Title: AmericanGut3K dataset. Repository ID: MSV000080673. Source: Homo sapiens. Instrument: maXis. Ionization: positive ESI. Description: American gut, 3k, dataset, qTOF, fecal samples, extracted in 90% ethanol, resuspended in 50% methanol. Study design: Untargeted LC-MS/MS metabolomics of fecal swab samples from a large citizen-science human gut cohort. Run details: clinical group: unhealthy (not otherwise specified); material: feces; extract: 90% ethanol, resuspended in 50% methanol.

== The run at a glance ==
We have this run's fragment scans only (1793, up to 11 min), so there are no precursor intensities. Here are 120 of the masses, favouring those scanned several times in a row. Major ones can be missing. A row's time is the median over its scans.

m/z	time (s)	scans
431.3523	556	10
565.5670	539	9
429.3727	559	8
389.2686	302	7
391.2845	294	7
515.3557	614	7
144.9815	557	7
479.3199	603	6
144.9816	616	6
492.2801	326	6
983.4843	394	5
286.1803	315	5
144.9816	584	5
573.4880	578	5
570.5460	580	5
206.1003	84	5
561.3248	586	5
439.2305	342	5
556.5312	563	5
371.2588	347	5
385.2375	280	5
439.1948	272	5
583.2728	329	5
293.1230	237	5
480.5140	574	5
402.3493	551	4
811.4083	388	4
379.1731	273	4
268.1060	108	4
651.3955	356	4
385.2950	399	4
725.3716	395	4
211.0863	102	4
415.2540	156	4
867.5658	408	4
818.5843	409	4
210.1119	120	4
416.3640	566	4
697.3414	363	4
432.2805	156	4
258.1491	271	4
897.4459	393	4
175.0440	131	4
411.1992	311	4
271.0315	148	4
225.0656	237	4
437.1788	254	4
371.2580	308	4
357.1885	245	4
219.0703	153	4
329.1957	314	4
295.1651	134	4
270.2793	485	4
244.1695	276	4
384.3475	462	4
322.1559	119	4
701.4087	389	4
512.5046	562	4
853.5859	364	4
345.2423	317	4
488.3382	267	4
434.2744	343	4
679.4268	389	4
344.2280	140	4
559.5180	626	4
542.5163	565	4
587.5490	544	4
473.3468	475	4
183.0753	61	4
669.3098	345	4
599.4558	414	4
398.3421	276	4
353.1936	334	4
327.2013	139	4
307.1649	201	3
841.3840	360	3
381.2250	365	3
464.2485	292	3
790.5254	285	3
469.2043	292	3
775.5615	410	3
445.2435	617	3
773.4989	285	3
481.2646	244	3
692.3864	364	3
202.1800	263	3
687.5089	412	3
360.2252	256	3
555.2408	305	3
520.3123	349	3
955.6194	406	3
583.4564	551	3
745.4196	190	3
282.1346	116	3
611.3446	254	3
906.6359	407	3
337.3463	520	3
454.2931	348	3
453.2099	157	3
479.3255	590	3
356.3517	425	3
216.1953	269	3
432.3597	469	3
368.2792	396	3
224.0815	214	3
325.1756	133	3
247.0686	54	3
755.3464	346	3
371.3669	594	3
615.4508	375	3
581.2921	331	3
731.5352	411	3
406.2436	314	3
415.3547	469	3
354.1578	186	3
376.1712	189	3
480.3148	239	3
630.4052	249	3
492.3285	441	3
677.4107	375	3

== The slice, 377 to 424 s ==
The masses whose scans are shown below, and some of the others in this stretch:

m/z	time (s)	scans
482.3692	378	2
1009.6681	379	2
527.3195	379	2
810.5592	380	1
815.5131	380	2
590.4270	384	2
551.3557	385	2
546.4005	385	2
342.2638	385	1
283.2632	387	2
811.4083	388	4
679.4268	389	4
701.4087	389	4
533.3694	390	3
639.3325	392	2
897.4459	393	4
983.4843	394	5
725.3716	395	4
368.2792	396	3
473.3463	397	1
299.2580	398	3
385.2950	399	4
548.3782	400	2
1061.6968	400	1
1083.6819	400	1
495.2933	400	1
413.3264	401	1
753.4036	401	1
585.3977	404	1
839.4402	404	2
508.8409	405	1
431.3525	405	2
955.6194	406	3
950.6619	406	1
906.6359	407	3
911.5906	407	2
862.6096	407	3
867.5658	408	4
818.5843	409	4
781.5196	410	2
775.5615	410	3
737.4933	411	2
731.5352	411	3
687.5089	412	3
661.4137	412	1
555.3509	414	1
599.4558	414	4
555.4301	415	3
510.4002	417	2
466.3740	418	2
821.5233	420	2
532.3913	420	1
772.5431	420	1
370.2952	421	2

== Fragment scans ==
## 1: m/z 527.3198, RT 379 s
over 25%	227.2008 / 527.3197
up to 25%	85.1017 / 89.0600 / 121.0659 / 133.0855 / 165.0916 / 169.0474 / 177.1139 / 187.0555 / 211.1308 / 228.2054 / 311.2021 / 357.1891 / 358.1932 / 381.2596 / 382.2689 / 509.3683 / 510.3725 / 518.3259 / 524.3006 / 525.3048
[M+Na]+ of C26H48O9; a weak lead is Rha-C10-C10, CCCCCCCC(CC(=O)O)OC(=O)CC(CCCCCCC)OC1OC(C)C(O)C(O)C1O or something close to it. Confidence 0.52. Likely class: Fatty Acyls.
Peak formulas, by exact mass: 89.0600: C4H9O2+; 133.0855: C6H13O3+; 169.0474: C6H10NaO4+; 211.1308: C10H20NaO3+; 227.2008: C14H27O2+; 357.1891: C18H29O7+; 381.2596: C20H38NaO5+; 527.3197: precursor

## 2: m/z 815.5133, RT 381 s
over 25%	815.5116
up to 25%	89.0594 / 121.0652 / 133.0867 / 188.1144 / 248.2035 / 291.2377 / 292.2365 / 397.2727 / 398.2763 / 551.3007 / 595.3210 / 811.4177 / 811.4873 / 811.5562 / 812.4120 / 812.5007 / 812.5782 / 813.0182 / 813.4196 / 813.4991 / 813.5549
Best ion formula, uncertain: C41H76NaO14+. Another ion of the same compound would help confirm this.

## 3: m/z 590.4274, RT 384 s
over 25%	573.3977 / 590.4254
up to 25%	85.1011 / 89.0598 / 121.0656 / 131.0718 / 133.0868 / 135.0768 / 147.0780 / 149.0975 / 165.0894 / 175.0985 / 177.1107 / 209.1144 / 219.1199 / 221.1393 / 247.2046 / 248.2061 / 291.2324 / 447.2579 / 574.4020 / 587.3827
[M+NH4]+ of C31H56O9; a weak lead is CCCCCCCCCc1ccc(OCCOCCOCCOCCOCCOCCOCCOCCO)cc1 or something close to it. A better scan would help confirm this. Confidence 0.50.
Peak formulas, by exact mass: 85.1011: C6H13+; 175.0985: C11H13NO+•; 247.2046: C17H27O+; 291.2324: C19H31O2+; 447.2579: C22H39O9+; 573.3977: C31H57O9+ (NH3 lost); 590.4254: precursor
Ranked candidates for C31H56O9 [M+NH4]+: CCCCCCCCCc1ccc(OCCOCCOCCOCCOCCOCCOCCOCCO)cc1 0.38; CCCCCCC(C)(C)c1ccc(OCCOCCOCCOCCOCCOCCOCCOCCO)cc1 0.18; CCCCCCCCCc1ccccc1OCCOCCOCCOCCOCCOCCOCCOCCO 0.04; CCC(C)CCC(CC)c1ccc(OCCOCCOCCOCCOCCOCCOCCOCCO)cc1 0.03; none of these 0.37

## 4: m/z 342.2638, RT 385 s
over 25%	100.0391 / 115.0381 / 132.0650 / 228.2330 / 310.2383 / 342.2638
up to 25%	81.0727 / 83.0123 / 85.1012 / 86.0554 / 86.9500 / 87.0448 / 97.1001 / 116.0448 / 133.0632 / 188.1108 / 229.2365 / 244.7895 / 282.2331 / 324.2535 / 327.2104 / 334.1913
The ion is C19H36NO4+. Confidence 0.93.
Peak formulas, by exact mass: 83.0123: C4H3O2+; 85.1012: C6H13+; 87.0448: C4H7O2+; 97.1001: C7H13+; 100.0391: C4H6NO2+; 115.0381: C5H7O3+; 132.0650: C5H10NO3+; 324.2535: C19H34NO3+ (H2O lost); 342.2638: precursor

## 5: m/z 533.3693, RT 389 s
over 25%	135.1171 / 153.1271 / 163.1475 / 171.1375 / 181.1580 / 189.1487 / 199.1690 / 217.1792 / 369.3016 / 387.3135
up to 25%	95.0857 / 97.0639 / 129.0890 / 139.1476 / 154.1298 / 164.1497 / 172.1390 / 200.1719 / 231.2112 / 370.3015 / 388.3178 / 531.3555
[M+H]+ of C28H52O9; a weak lead is CCCCCCCCCC(CC(=O)OC(CCCCCCC)CC(=O)O)OC1OC(C)C(O)C(O)C1O or something close to it. Confidence 0.52. Likely class: Fatty Acyls.
Peak formulas, by exact mass: 95.0857: C7H11+; 97.0639: C6H9O+; 135.1171: C10H15+; 139.1476: C10H19+; 153.1271: C10H17O+; 163.1475: C12H19+; 171.1375: C10H19O2+; 181.1580: C12H21O+; 189.1487: C10H21O3+; 199.1690: C12H23O2+; 217.1792: C12H25O3+
Ranked candidates for C28H52O9 [M+H]+: CCCCCCCCCC(CC(=O)OC(CCCCCCC)CC(=O)O)OC1OC(C)C(O)C(O)C1O 0.26; CCCCCCCCCC(CC(=O)O)OC(=O)CC(CCCCCCC)OC1OC(C)C(O)C(O)C1O 0.18; none of these 0.56

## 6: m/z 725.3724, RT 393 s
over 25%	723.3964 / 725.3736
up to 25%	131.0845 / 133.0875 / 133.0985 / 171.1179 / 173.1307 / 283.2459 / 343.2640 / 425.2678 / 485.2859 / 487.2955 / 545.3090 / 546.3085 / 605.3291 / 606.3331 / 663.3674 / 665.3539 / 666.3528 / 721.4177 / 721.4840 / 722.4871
Best ion formula, uncertain: C35H58NaO14+. A better scan would help confirm this.

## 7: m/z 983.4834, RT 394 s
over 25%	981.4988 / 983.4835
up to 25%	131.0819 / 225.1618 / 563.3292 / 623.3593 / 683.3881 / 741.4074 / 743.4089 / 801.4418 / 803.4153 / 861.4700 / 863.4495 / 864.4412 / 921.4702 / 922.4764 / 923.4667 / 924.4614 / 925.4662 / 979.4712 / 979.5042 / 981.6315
Best ion formula, uncertain: C47H76NaO20+. A better scan would help confirm this.

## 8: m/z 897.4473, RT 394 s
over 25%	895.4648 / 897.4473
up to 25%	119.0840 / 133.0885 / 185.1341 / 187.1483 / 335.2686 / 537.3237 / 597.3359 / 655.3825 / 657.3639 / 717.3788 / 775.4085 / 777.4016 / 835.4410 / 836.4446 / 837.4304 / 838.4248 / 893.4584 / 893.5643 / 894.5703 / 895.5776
Best ion formula, uncertain: C43H70NaO18+. A better scan would help confirm this.

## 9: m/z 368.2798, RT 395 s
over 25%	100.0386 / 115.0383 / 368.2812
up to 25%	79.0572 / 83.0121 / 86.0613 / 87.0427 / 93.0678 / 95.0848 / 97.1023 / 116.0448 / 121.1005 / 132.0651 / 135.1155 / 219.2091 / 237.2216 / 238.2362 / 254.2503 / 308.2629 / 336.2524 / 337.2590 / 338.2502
Neutral losses: CH4O to 336.2524. Candidate ion formulas, none certain: C21H38NO4+ 0.78. Under C21H38NO4+: peaks explained: 336.2524 C20H34NO3+, 237.2216 C16H29O+, 219.2091 C16H27+, 135.1155 C10H15+, 132.0651 C5H10NO3+, 121.1005 C9H13+, 115.0383 C5H7O3+, 100.0386 C4H6NO2+, 95.0848 C7H11+. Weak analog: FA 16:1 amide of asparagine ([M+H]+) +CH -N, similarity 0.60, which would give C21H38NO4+.

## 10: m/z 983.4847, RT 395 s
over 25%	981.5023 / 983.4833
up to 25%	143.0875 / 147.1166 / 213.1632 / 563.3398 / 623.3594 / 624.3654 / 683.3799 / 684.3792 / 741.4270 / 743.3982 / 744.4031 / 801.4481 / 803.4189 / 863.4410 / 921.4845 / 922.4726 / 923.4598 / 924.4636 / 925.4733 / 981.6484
Best ion formula, uncertain: C47H76NaO20+. A better scan would help confirm this. Confidence 0.79.
Peak formulas, by exact mass: 147.1166: C11H15+; 213.1632: C16H21+; 741.4270: C35H65O16+; 801.4481: C37H69O18+; 803.4189: C41H64NaO14+; 983.4833: precursor

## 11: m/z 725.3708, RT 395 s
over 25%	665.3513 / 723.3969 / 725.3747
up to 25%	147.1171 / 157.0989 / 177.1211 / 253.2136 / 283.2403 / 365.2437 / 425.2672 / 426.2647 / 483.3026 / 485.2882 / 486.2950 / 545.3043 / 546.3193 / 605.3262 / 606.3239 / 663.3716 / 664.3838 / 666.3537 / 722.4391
Low-mass fragments fit 147.1171 C11H15+.

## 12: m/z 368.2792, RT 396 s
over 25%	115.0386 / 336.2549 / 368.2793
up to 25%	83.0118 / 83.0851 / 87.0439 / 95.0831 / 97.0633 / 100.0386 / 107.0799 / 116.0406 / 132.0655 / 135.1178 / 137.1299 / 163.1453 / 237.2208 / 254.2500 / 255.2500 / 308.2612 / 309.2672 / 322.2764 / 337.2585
The ion is C21H38NO4+. A better scan would help confirm this. Confidence 0.93.
Peak formulas, by exact mass: 83.0118: C4H3O2+; 83.0851: C6H11+; 87.0439: C4H7O2+; 100.0386: C4H6NO2+; 115.0386: C5H7O3+; 132.0655: C5H10NO3+; 237.2208: C16H29O+; 368.2793: precursor

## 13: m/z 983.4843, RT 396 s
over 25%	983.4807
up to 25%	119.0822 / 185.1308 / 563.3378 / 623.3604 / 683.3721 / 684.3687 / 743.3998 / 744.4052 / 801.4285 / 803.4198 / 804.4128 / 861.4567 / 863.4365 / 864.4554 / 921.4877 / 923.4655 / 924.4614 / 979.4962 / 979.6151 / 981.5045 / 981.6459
Best ion formula, uncertain: C47H76NaO20+. A better scan would help confirm this.

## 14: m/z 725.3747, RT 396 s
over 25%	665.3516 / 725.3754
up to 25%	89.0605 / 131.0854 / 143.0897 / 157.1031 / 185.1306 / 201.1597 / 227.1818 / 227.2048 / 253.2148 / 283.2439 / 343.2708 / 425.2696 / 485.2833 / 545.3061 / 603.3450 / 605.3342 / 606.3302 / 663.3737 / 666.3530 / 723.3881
Neutral losses: C2H4O2 to 665.3516. Low-mass fragments fit 131.0854 C10H11+.

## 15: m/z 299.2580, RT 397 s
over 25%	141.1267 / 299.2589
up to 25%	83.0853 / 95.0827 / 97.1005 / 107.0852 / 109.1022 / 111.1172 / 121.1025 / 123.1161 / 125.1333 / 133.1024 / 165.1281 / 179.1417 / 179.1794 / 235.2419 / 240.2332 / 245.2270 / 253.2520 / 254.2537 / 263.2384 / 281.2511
The ion is C18H35O3+. A better scan would help confirm this.

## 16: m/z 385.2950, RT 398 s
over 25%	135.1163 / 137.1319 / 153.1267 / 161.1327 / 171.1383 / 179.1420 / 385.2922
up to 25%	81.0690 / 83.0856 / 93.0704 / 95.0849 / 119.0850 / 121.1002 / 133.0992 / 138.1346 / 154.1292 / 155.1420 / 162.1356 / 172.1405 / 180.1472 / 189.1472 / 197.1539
Best ion formula, uncertain: C22H41O5+. Confidence 0.72.
Peak formulas, by exact mass: 81.0690: C6H9+; 83.0856: C6H11+; 93.0704: C7H9+; 95.0849: C7H11+; 119.0850: C9H11+; 121.1002: C9H13+; 135.1163: C10H15+; 137.1319: C10H17+; 153.1267: C10H17O+; 155.1420: C10H19O+; 161.1327: C12H17+; 171.1383: C10H19O2+; 179.1420: C12H19O+; 189.1472: C10H21O3+; 197.1539: C12H21O2+; 385.2922: precursor

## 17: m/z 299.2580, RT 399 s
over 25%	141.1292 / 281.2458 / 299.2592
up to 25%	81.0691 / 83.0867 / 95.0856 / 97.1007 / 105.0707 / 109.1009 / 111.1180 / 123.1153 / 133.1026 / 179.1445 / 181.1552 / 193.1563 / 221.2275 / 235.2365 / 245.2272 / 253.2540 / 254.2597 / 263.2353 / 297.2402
Neutral losses: 3 H2O to 245.2272. Low-mass fragments fit 109.1009 C8H13+, 97.1007 C7H13+, 95.0856 C7H11+, 81.0691 C6H9+.

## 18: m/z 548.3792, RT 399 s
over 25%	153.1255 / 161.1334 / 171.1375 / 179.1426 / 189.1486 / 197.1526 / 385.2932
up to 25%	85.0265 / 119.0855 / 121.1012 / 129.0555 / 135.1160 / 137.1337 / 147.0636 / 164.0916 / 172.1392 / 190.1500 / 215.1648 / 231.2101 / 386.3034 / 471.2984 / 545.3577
Likely formula C28H50O9 ([M+NH4]+, ion C28H54NO9+). Confidence 0.92. Likely class: Fatty Acyls.
Peak formulas, by exact mass: 119.0855: C9H11+; 121.1012: C9H13+; 135.1160: C10H15+; 164.0916: C6H14NO4+; 171.1375: C10H19O2+; 179.1426: C12H19O+; 189.1486: C10H21O3+; 197.1526: C12H21O2+; 231.2101: C17H27+; 385.2932: C22H41O5+; 386.3034: C25H40NO2+
Ranked candidates for C28H50O9 [M+NH4]+: CCCCCCC=CCC(CC(=O)OC(CCCCCCC)CC(=O)O)OC1OC(C)C(O)C(O)C1O 0.29; CCCCCCC=CCC(CC(=O)O)OC(=O)CC(CCCCCCC)OC1OC(C)C(O)C(O)C1O (in silico) 0.04; none of these 0.67

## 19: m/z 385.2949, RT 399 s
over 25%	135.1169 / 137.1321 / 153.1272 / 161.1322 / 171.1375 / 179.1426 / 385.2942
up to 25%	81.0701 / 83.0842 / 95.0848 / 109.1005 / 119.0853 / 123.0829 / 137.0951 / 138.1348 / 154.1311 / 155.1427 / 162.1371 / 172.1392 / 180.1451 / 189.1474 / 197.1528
Best ion formula, uncertain: C22H41O5+. Confidence 0.72.
Peak formulas, by exact mass: 81.0701: C6H9+; 95.0848: C7H11+; 109.1005: C8H13+; 135.1169: C10H15+; 137.0951: C9H13O+; 137.1321: C10H17+; 153.1272: C10H17O+; 155.1427: C10H19O+; 161.1322: C12H17+; 171.1375: C10H19O2+; 179.1426: C12H19O+; 189.1474: C10H21O3+; 197.1528: C12H21O2+; 385.2942: precursor

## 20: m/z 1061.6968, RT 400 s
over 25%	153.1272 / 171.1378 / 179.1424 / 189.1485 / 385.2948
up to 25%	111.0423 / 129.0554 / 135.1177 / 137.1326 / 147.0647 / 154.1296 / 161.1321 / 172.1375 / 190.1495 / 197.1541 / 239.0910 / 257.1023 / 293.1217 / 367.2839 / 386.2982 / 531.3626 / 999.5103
Elutes with scan 18, and together they fit one molecule, C28H50O9, as [M+NH4]+ there and [2M+H]+ here. [2M+H]+ of C28H50O9; a weak lead is CCCCC=CCC(CC(=O)OC(CCCCCCCCC)CC(=O)O)OC1OC(C)C(O)C(O)C1O or something close to it. Confidence 0.52. Likely class: Fatty Acyls. Another ion of the same compound would help confirm this.
Peak formulas, by exact mass: 137.1326: C10H17+; 147.0647: C6H11O4+; 153.1272: C10H17O+; 161.1321: C12H17+; 171.1378: C10H19O2+; 179.1424: C12H19O+; 189.1485: C10H21O3+; 239.0910: C12H15O5+; 257.1023: C12H17O6+; 293.1217: C12H21O8+; 367.2839: C22H39O4+; 385.2948: C22H41O5+

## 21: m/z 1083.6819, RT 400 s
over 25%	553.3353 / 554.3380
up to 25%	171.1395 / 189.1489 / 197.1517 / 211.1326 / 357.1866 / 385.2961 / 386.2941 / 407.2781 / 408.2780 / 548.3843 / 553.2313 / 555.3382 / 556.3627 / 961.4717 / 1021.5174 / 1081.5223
Appears at about the same time as scan 20, and together they fit one molecule, C28H50O9, as [2M+H]+ there and [2M+Na]+ here. That would make the ion C56H100NaO18+.

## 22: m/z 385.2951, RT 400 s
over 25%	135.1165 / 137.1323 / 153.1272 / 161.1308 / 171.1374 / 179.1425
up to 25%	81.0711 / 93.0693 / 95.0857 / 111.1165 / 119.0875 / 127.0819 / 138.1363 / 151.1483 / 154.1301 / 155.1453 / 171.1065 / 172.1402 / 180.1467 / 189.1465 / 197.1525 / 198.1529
Best ion formula, uncertain: C22H41O5+. Confidence 0.72.
Peak formulas, by exact mass: 93.0693: C7H9+; 95.0857: C7H11+; 111.1165: C8H15+; 135.1165: C10H15+; 137.1323: C10H17+; 151.1483: C11H19+; 153.1272: C10H17O+; 171.1374: C10H19O2+; 179.1425: C12H19O+; 197.1525: C12H21O2+

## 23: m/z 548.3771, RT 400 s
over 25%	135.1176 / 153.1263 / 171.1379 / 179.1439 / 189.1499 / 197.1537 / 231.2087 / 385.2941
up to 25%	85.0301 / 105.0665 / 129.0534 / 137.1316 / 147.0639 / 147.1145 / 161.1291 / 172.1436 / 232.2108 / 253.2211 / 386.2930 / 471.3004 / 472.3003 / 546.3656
Comes out with scan 20, and together they fit one molecule, C28H50O9, as [2M+H]+ there and [M+NH4]+ here. The ion is then C28H54NO9+.
Peak formulas, by exact mass: 129.0534: C6H9O3+; 137.1316: C10H17+; 147.0639: C6H11O4+; 153.1263: C10H17O+; 171.1379: C10H19O2+; 189.1499: C13H19N+•; 197.1537: C12H21O2+; 385.2941: C22H41O5+

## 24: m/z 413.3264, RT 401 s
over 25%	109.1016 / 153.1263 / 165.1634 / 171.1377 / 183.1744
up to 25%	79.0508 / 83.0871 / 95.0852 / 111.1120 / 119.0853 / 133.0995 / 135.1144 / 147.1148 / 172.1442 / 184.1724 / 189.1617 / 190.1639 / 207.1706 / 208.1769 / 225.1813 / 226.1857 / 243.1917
Candidate ion formulas, none certain: C24H45O5+ 0.65. The first would be C24H44O5 as [M+H]+. Under C24H45O5+: fragment formulas: 183.1744 C12H23O+, 171.1377 C10H19O2+, 165.1634 C12H21+, 153.1263 C10H17O+, 119.0853 C9H11+, 109.1016 C8H13+, 95.0852 C7H11+.

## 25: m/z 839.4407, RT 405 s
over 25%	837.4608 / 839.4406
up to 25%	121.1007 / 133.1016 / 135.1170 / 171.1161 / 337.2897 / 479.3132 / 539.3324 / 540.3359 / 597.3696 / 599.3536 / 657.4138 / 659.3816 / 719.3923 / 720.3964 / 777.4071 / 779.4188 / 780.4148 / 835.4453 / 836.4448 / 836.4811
Best ion formula, uncertain: C41H68NaO16+. A better scan would help confirm this.

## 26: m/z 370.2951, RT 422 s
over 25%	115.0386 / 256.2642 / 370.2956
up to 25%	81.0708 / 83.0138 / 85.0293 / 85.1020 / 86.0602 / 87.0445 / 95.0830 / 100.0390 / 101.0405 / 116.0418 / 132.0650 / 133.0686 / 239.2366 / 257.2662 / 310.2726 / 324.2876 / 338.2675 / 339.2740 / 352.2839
The ion is C21H40NO4+. Confidence 1.00.
Peak formulas, by exact mass: 86.0602: C4H8NO+; 87.0445: C4H7O2+; 100.0390: C4H6NO2+; 115.0386: C5H7O3+; 132.0650: C5H10NO3+; 239.2366: C16H31O+; 338.2675: C20H36NO3+ (CH4O lost); 352.2839: C21H38NO3+ (H2O lost); 370.2956: precursor

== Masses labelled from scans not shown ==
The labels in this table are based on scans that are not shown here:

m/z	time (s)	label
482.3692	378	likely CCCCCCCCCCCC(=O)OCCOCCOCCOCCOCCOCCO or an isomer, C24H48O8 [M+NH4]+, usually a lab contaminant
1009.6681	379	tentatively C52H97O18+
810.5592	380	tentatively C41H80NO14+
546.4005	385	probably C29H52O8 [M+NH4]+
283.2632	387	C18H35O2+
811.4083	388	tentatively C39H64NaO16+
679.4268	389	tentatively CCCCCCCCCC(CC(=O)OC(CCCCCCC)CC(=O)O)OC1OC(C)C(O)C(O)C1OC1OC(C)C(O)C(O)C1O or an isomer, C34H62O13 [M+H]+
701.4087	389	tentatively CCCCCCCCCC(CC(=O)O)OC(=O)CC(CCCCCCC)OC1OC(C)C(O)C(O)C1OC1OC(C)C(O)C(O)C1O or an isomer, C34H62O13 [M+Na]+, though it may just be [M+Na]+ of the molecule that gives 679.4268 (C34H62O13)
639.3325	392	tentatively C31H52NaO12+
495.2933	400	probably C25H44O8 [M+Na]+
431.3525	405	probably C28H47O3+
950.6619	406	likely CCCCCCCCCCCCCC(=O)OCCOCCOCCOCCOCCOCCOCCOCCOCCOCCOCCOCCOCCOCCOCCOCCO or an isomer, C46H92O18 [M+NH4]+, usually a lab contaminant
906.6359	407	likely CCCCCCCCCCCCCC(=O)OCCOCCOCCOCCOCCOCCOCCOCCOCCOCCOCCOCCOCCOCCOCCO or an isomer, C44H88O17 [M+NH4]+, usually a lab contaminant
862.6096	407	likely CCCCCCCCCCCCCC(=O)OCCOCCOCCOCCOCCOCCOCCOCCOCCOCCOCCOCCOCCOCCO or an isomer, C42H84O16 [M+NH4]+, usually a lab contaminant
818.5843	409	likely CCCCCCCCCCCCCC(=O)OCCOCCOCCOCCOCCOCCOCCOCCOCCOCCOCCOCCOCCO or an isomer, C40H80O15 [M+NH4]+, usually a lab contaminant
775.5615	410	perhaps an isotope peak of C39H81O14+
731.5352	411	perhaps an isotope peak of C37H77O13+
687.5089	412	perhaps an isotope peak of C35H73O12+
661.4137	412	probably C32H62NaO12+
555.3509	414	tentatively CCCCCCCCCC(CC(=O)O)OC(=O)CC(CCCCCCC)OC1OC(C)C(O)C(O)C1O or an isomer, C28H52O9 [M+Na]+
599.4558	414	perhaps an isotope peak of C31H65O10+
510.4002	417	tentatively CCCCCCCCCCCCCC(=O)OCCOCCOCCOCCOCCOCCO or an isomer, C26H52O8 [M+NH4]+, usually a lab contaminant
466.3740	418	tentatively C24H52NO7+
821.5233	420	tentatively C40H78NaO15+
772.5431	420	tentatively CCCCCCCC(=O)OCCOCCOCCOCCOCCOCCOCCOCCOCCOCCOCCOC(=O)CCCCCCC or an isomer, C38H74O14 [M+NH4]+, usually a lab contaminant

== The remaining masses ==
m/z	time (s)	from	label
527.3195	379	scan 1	tentatively Rha-C10-C10 or an isomer, C26H48O9 [M+Na]+
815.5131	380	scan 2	tentatively C41H76NaO14+
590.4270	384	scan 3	tentatively CCCCCCCCCc1ccc(OCCOCCOCCOCCOCCOCCOCCOCCO)cc1 or an isomer, C31H56O9 [M+NH4]+, usually a lab contaminant
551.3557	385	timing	probably [M+Na]+ of the molecule that gives 546.4005 (C29H52O8)
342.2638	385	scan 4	C19H36NO4+
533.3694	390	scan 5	tentatively CCCCCCCCCC(CC(=O)OC(CCCCCCC)CC(=O)O)OC1OC(C)C(O)C(O)C1O or an isomer, C28H52O9 [M+H]+
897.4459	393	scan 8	tentatively C43H70NaO18+
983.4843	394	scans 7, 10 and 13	tentatively C47H76NaO20+
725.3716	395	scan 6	tentatively C35H58NaO14+
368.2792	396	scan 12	probably C21H38NO4+
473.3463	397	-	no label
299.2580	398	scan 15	probably C18H35O3+
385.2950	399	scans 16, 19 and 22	tentatively C22H41O5+
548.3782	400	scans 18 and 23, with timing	probably [M+NH4]+ of the molecule that gives 1061.6968 (C28H50O9)
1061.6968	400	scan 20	tentatively CCCCC=CCC(CC(=O)OC(CCCCCCCCC)CC(=O)O)OC1OC(C)C(O)C(O)C1O or an isomer, C28H50O9 [2M+H]+
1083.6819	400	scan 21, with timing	probably [2M+Na]+ of the molecule that gives 1061.6968 (C28H50O9)
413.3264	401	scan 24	no label
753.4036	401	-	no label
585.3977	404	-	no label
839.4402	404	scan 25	tentatively C41H68NaO16+
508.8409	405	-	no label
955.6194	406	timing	probably [M+Na]+ of the molecule that gives 950.6619 (C46H92O18), usually a lab contaminant
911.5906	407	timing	probably [M+Na]+ of the molecule that gives 906.6359 (C44H88O17), usually a lab contaminant
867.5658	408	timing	probably [M+Na]+ of the molecule that gives 862.6096 (C42H84O16), usually a lab contaminant
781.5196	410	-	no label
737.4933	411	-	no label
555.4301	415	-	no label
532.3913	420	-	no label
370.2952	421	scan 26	C21H40NO4+

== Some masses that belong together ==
- At 385 s, 2 masses probably come from one molecule, C29H52O8: 546.4005 [M+NH4]+ and 551.3557 [M+Na]+.
- At 400 s, 3 masses probably come from one molecule, tentatively CCCCC=CCC(CC(=O)OC(CCCCCCCCC)CC(=O)O)OC1OC(C)C(O)C(O)C1O or an isomer (C28H50O9): 1061.6968 [2M+H]+, 548.3782 [M+NH4]+ and 1083.6819 [2M+Na]+.
- At 406 s, 2 masses probably come from one molecule, likely CCCCCCCCCCCCCC(=O)OCCOCCOCCOCCOCCOCCOCCOCCOCCOCCOCCOCCOCCOCCOCCOCCO or an isomer (C46H92O18), usually a lab contaminant: 950.6619 [M+NH4]+ and 955.6194 [M+Na]+.
- At 407 s, 2 masses probably come from one molecule, likely CCCCCCCCCCCCCC(=O)OCCOCCOCCOCCOCCOCCOCCOCCOCCOCCOCCOCCOCCOCCOCCO or an isomer (C44H88O17), usually a lab contaminant: 906.6359 [M+NH4]+ and 911.5906 [M+Na]+.
- At 407 s, 2 masses probably come from one molecule, likely CCCCCCCCCCCCCC(=O)OCCOCCOCCOCCOCCOCCOCCOCCOCCOCCOCCOCCOCCOCCO or an isomer (C42H84O16), usually a lab contaminant: 862.6096 [M+NH4]+ and 867.5658 [M+Na]+.